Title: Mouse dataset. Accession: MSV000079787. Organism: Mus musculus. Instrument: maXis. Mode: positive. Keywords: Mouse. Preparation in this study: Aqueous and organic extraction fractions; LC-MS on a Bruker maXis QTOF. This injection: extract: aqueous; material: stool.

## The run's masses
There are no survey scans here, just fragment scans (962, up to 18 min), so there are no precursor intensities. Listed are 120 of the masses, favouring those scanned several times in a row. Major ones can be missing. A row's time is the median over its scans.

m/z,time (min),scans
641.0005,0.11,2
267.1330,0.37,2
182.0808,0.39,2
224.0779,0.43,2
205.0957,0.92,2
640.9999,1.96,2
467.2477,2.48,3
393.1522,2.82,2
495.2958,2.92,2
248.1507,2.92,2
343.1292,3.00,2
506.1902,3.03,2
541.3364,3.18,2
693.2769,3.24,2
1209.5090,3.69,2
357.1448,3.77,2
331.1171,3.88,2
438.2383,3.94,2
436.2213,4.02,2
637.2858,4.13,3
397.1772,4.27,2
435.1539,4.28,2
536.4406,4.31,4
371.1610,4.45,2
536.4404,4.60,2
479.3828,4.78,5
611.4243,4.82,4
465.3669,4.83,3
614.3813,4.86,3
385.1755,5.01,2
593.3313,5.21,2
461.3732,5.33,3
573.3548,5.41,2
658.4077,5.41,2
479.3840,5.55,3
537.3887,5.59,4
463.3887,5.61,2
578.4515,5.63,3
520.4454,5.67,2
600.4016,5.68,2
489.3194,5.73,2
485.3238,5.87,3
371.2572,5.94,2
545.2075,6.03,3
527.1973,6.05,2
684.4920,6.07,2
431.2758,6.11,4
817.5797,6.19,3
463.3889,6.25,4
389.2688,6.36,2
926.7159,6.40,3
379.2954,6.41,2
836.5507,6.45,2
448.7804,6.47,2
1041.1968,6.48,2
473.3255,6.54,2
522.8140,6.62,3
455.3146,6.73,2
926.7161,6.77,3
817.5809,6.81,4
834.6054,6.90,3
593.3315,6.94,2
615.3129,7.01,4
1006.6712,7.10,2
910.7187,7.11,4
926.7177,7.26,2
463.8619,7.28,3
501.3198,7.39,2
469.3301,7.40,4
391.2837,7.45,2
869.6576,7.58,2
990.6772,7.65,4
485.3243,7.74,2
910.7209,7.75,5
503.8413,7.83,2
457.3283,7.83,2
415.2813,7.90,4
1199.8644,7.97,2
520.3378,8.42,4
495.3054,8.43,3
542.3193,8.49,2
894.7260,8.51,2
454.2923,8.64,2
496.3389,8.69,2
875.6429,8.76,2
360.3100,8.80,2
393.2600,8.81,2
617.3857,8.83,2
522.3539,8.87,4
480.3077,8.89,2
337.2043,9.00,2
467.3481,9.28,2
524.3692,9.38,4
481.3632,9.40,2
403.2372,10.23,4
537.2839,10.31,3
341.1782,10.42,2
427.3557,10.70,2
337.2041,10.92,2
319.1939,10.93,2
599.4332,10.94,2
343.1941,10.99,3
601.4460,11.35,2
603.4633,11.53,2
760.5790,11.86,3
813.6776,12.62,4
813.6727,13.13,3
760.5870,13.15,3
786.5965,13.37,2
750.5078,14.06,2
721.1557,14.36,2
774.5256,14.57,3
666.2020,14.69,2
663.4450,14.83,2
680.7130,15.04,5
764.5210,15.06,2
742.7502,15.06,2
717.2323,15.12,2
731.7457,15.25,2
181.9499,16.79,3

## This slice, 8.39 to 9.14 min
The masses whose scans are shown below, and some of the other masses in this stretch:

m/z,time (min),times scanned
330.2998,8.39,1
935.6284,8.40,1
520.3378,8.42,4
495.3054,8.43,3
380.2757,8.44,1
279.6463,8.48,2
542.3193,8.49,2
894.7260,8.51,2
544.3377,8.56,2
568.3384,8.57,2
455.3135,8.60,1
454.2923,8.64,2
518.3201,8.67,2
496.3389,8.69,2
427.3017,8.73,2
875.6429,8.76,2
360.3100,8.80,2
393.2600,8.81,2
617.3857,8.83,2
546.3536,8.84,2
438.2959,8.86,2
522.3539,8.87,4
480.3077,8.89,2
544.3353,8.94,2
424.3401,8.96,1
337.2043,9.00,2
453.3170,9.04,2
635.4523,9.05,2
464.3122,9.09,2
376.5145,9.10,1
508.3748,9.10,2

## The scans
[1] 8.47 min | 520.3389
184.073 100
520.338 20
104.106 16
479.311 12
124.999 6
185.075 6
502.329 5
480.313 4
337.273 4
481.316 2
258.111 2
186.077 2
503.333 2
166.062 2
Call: [M+H]+ of LPC 18:2, C26H50NO7P (rule-based lipid annotation).

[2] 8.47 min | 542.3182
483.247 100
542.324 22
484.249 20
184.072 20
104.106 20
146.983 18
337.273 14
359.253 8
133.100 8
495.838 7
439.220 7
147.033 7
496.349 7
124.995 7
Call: Elutes with scan 1, and the two masses fit one molecule, C26H50NO7P, as [M+H]+ there and [M+Na]+ here. Fragment formulas: 483.247 C23H41NaO7P+, 104.106 C5H14NO+. A weak lead: LPC 18:2, C26H50NO7P, [M+Na]+. (p = 0.58)

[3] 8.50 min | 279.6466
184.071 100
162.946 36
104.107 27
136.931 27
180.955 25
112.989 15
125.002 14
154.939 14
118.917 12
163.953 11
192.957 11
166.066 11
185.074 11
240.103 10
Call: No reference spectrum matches. No confident formula.

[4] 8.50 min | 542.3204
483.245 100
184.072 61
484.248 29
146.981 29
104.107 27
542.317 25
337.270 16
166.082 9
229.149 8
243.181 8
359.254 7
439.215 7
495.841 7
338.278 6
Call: Appears at about the same time as scan 1, and the two masses fit one molecule, C26H50NO7P, as [M+H]+ there and [M+Na]+ here. Assigned product ions: 483.245 C23H41NaO7P+, 166.082 C7H13NNaO2+, 146.981 C2H5NaO4P+, 104.107 C5H14NO+. Probably LPC 18:2, C26H50NO7P, as [M+Na]+. (p = 0.76)

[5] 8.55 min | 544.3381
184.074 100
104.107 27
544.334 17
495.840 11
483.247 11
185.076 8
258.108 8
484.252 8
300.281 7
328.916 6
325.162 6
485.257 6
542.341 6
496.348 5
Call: Peaks explained: 258.108 C8H21NO6P+, 104.107 C5H14NO+. Likely formula C28H50NO7P ([M+H]+, ion C28H51NO7P+). (p = 0.83) Likely class: Glycerophospholipids.

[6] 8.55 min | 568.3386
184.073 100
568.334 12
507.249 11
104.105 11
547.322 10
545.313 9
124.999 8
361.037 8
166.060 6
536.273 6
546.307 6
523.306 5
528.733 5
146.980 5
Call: Fragments: 184.073 C5H15NO4P+, 124.999 C2H6O4P+, 104.105 C5H14NO+. Probably LPC 22:6, C30H50NO7P, as [M+H]+. (p = 0.74)

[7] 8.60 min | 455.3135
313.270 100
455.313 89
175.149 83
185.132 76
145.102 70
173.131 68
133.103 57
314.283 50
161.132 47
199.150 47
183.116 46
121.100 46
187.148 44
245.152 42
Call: Peaks explained: 313.270 C19H37O3+, 185.132 C14H17+, 183.116 C14H15+, 175.149 C13H19+, 173.131 C13H17+, 161.132 C12H17+. Best ion formula, uncertain: C29H43O4+. (p = 0.84)

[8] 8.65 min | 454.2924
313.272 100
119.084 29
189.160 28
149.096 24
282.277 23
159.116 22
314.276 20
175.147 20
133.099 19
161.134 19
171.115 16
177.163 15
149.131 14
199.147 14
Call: Assigned product ions: 313.272 C19H37O3+, 119.084 C9H11+. lysophosphatidylethanolamine; LPE 16:0; C21H44NO7P; [M+H]+.

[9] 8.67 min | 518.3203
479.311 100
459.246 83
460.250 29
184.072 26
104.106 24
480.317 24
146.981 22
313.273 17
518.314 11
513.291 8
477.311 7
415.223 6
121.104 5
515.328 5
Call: Assigned ions: 459.246 C21H41NaO7P+, 104.106 C5H14NO+. Probably LPC 16:0, C24H50NO7P, as [M+Na]+. (p = 0.73)

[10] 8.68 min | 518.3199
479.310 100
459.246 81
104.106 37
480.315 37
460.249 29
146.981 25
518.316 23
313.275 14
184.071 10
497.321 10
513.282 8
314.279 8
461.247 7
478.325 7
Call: Assigned product ions: 459.246 C21H41NaO7P+, 146.981 C2H5NaO4P+, 104.106 C5H14NO+. Probably LPC 16:0, C24H50NO7P, as [M+Na]+. (p = 0.73)

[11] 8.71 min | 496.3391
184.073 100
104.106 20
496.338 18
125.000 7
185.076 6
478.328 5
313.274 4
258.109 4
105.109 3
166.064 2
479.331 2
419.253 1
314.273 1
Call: Elutes with scan 9, and together they fit one molecule, C24H50NO7P, as [M+Na]+ there and [M+H]+ here. Fragment formulas: 184.073 C5H15NO4P+, 125.000 C2H6O4P+, 104.106 C5H14NO+. Level 3: LPC 16:0 | C24H50NO7P | [M+H]+.

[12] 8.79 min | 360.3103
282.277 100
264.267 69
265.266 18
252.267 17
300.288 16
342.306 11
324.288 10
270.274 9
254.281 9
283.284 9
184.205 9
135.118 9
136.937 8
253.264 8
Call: Fragment formulas: 282.277 C18H36NO+, 264.267 C18H34N+. A weak lead: Cer 20:0;O3, C20H41NO4, [M+H]+. (p = 0.65)

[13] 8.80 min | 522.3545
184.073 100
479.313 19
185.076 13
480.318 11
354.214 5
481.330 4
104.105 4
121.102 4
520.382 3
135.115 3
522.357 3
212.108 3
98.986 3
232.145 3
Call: Fragment formulas: 479.313 C24H48O7P+, 184.073 C5H15NO4P+. Ion formula C26H53NO7P+; adduct and structure open. (p = 1.00) Likely class: Glycerophospholipids.

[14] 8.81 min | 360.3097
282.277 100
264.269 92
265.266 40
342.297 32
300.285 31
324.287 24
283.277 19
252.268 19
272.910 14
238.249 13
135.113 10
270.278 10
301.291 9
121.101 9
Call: A weak lead: Cer 20:0;O3, C20H41NO4, [M+H]+. A better scan would help confirm this. (p = 0.55)

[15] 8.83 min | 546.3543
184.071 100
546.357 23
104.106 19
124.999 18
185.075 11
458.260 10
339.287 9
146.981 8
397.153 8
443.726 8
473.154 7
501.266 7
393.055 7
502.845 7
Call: Fragments: 184.071 C5H15NO4P+, 124.999 C2H6O4P+, 104.106 C5H14NO+. Likely formula C28H52NO7P ([M+H]+, ion C28H53NO7P+). (p = 0.78) Likely class: Glycerophospholipids.

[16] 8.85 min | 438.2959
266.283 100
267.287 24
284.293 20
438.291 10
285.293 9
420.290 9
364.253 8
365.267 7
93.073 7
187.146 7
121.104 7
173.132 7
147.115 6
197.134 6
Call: Fragment formulas: 284.293 C18H38NO+, 266.283 C18H36N+, 187.146 C14H19+, 173.132 C13H17+. A weak lead: LPE O-16:1, C21H44NO6P, [M+H]+. (p = 0.58)

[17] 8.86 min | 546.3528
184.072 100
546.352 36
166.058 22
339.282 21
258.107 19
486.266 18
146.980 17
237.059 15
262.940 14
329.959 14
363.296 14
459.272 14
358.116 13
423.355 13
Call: Assigned ions: 258.107 C8H21NO6P+, 184.072 C5H15NO4P+. Best ion formula, uncertain: C28H53NO7P+.

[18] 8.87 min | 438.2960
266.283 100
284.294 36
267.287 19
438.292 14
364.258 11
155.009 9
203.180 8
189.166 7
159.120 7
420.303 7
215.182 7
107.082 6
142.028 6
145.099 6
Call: Peaks explained: 284.294 C18H38NO+, 266.283 C18H36N+. Probably LPE O-16:1, C21H44NO6P, as [M+H]+. (p = 0.74)

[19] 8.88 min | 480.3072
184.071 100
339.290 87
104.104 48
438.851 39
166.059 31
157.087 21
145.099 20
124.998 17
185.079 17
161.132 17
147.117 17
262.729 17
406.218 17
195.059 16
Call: Peaks explained: 339.290 C21H39O3+, 185.079 C9H13O4+, 184.071 C5H15NO4P+, 145.099 C11H13+. Best ion formula, uncertain: C23H47NO7P+.

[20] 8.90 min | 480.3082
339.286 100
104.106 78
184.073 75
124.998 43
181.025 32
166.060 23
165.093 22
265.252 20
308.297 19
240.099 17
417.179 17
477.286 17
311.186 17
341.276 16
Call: Fragments: 339.286 C21H39O3+, 265.252 C18H33O+, 184.073 C5H15NO4P+, 181.025 C5H10O5P+, 124.998 C2H6O4P+, 104.106 C5H14NO+. Ion formula C23H47NO7P+; adduct and structure open.

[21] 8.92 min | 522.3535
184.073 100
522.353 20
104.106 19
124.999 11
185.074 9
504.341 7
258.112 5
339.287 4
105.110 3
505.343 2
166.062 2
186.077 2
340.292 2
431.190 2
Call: Peaks explained: 184.073 C5H15NO4P+, 124.999 C2H6O4P+, 104.106 C5H14NO+. [M+H]+ of LPC 18:1, C26H52NO7P (rule-based lipid annotation).

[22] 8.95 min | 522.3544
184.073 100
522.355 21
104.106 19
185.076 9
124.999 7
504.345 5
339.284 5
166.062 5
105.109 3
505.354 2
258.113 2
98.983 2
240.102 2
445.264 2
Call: Fragments: 184.073 C5H15NO4P+, 104.106 C5H14NO+. [M+H]+ of LPC 18:1, C26H52NO7P (rule-based lipid annotation). Double-bond position and branching are not determined.

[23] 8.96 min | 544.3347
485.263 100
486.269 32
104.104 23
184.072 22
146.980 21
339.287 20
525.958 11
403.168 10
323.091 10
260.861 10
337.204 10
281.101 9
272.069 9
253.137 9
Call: Appears at about the same time as scan 21, and the two masses fit one molecule, C26H52NO7P, as [M+H]+ there and [M+Na]+ here. So this ion is probably C26H52NNaO7P+.

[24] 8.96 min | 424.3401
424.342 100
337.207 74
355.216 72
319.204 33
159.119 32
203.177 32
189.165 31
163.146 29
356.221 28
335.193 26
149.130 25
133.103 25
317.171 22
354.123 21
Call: Best ion formula, uncertain: C25H46NO4+. A better scan would help confirm this. Much of the strong signal is not assigned to this ion.

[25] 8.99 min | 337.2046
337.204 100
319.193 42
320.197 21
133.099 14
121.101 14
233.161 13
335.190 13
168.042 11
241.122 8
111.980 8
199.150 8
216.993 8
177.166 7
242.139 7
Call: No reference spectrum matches. No confident formula. Mass differences fit H2O to 319.193. Fragments with one fitting formula: 121.101 C9H13+.

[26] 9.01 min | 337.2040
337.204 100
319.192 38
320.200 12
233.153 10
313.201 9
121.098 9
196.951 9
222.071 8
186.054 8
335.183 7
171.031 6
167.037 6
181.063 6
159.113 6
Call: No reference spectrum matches. No confident formula. Mass differences fit H2O to 319.192.

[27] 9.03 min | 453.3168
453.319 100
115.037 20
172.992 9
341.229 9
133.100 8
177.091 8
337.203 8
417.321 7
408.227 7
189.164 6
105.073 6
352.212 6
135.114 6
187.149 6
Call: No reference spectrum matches. No confident formula.

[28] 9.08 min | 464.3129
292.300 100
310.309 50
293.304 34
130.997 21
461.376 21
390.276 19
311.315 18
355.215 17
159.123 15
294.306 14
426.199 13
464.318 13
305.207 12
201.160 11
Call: Peaks explained: 390.276 C20H41NO4P+, 310.309 C20H40NO+, 292.300 C20H38N+. A weak lead: LPE O-18:2, C23H46NO6P, [M+H]+. (p = 0.57)

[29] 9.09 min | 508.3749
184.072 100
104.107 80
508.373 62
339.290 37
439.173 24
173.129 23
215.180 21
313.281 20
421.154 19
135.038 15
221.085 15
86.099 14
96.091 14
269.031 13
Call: Assigned ions: 184.072 C5H15NO4P+, 104.107 C5H14NO+. Ion formula C26H55NO6P+; adduct and structure open.

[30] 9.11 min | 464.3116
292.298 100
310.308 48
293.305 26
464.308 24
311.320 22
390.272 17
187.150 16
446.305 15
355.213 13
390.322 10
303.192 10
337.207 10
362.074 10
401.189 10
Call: Peaks explained: 390.272 C20H41NO4P+, 310.308 C20H40NO+, 292.298 C20H38N+. A weak lead: LPE O-18:2, C23H46NO6P, [M+H]+. (p = 0.58)

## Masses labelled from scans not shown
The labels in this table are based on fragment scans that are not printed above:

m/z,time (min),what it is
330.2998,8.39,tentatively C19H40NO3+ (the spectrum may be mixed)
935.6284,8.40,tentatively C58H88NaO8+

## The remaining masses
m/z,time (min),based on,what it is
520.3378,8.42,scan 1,"LPC 18:2, C26H50NO7P [M+H]+"
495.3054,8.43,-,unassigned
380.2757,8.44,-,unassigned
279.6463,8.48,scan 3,unassigned
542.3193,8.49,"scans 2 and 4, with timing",probably [M+Na]+ of the molecule that gives 520.3378 (LPC 18:2)
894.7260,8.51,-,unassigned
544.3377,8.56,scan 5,probably C28H50NO7P [M+H]+
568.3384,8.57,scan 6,"likely LPC 22:6, C30H50NO7P [M+H]+"
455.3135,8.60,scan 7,tentatively C29H43O4+
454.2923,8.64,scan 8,"LPE 16:0, C21H44NO7P [M+H]+"
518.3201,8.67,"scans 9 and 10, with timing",probably [M+Na]+ of the molecule that gives 496.3389 (LPC 16:0)
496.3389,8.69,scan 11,"LPC 16:0, C24H50NO7P [M+H]+"
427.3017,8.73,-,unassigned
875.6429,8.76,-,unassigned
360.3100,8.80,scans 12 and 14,"tentatively Cer 20:0;O3, C20H41NO4 [M+H]+"
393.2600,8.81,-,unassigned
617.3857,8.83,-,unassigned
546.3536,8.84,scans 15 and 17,probably C28H52NO7P [M+H]+
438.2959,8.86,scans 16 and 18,"likely LPE O-16:1, C21H44NO6P [M+H]+"
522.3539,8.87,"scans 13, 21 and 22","LPC 18:1, C26H52NO7P [M+H]+"
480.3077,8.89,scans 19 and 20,tentatively C23H47NO7P+
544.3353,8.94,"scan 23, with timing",probably [M+Na]+ of the molecule that gives 522.3539 (LPC 18:1)
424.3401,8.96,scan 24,tentatively C25H46NO4+ (the spectrum may be mixed)
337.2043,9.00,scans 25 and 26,unassigned
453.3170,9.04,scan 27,unassigned
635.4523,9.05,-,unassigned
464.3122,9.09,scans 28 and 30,"tentatively LPE O-18:2, C23H46NO6P [M+H]+"
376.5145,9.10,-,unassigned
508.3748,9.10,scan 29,probably C26H55NO6P+

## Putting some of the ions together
- At 8.42 min, 2 masses probably come from one molecule, LPC 18:2 (C26H50NO7P): 520.3378 [M+H]+ and 542.3193 [M+Na]+.
- At 8.69 min, 2 masses probably come from one molecule, LPC 16:0 (C24H50NO7P): 496.3389 [M+H]+ and 518.3201 [M+Na]+.
- At 8.87 min, 2 masses probably come from one molecule, LPC 18:1 (C26H52NO7P): 522.3539 [M+H]+ and 544.3353 [M+Na]+.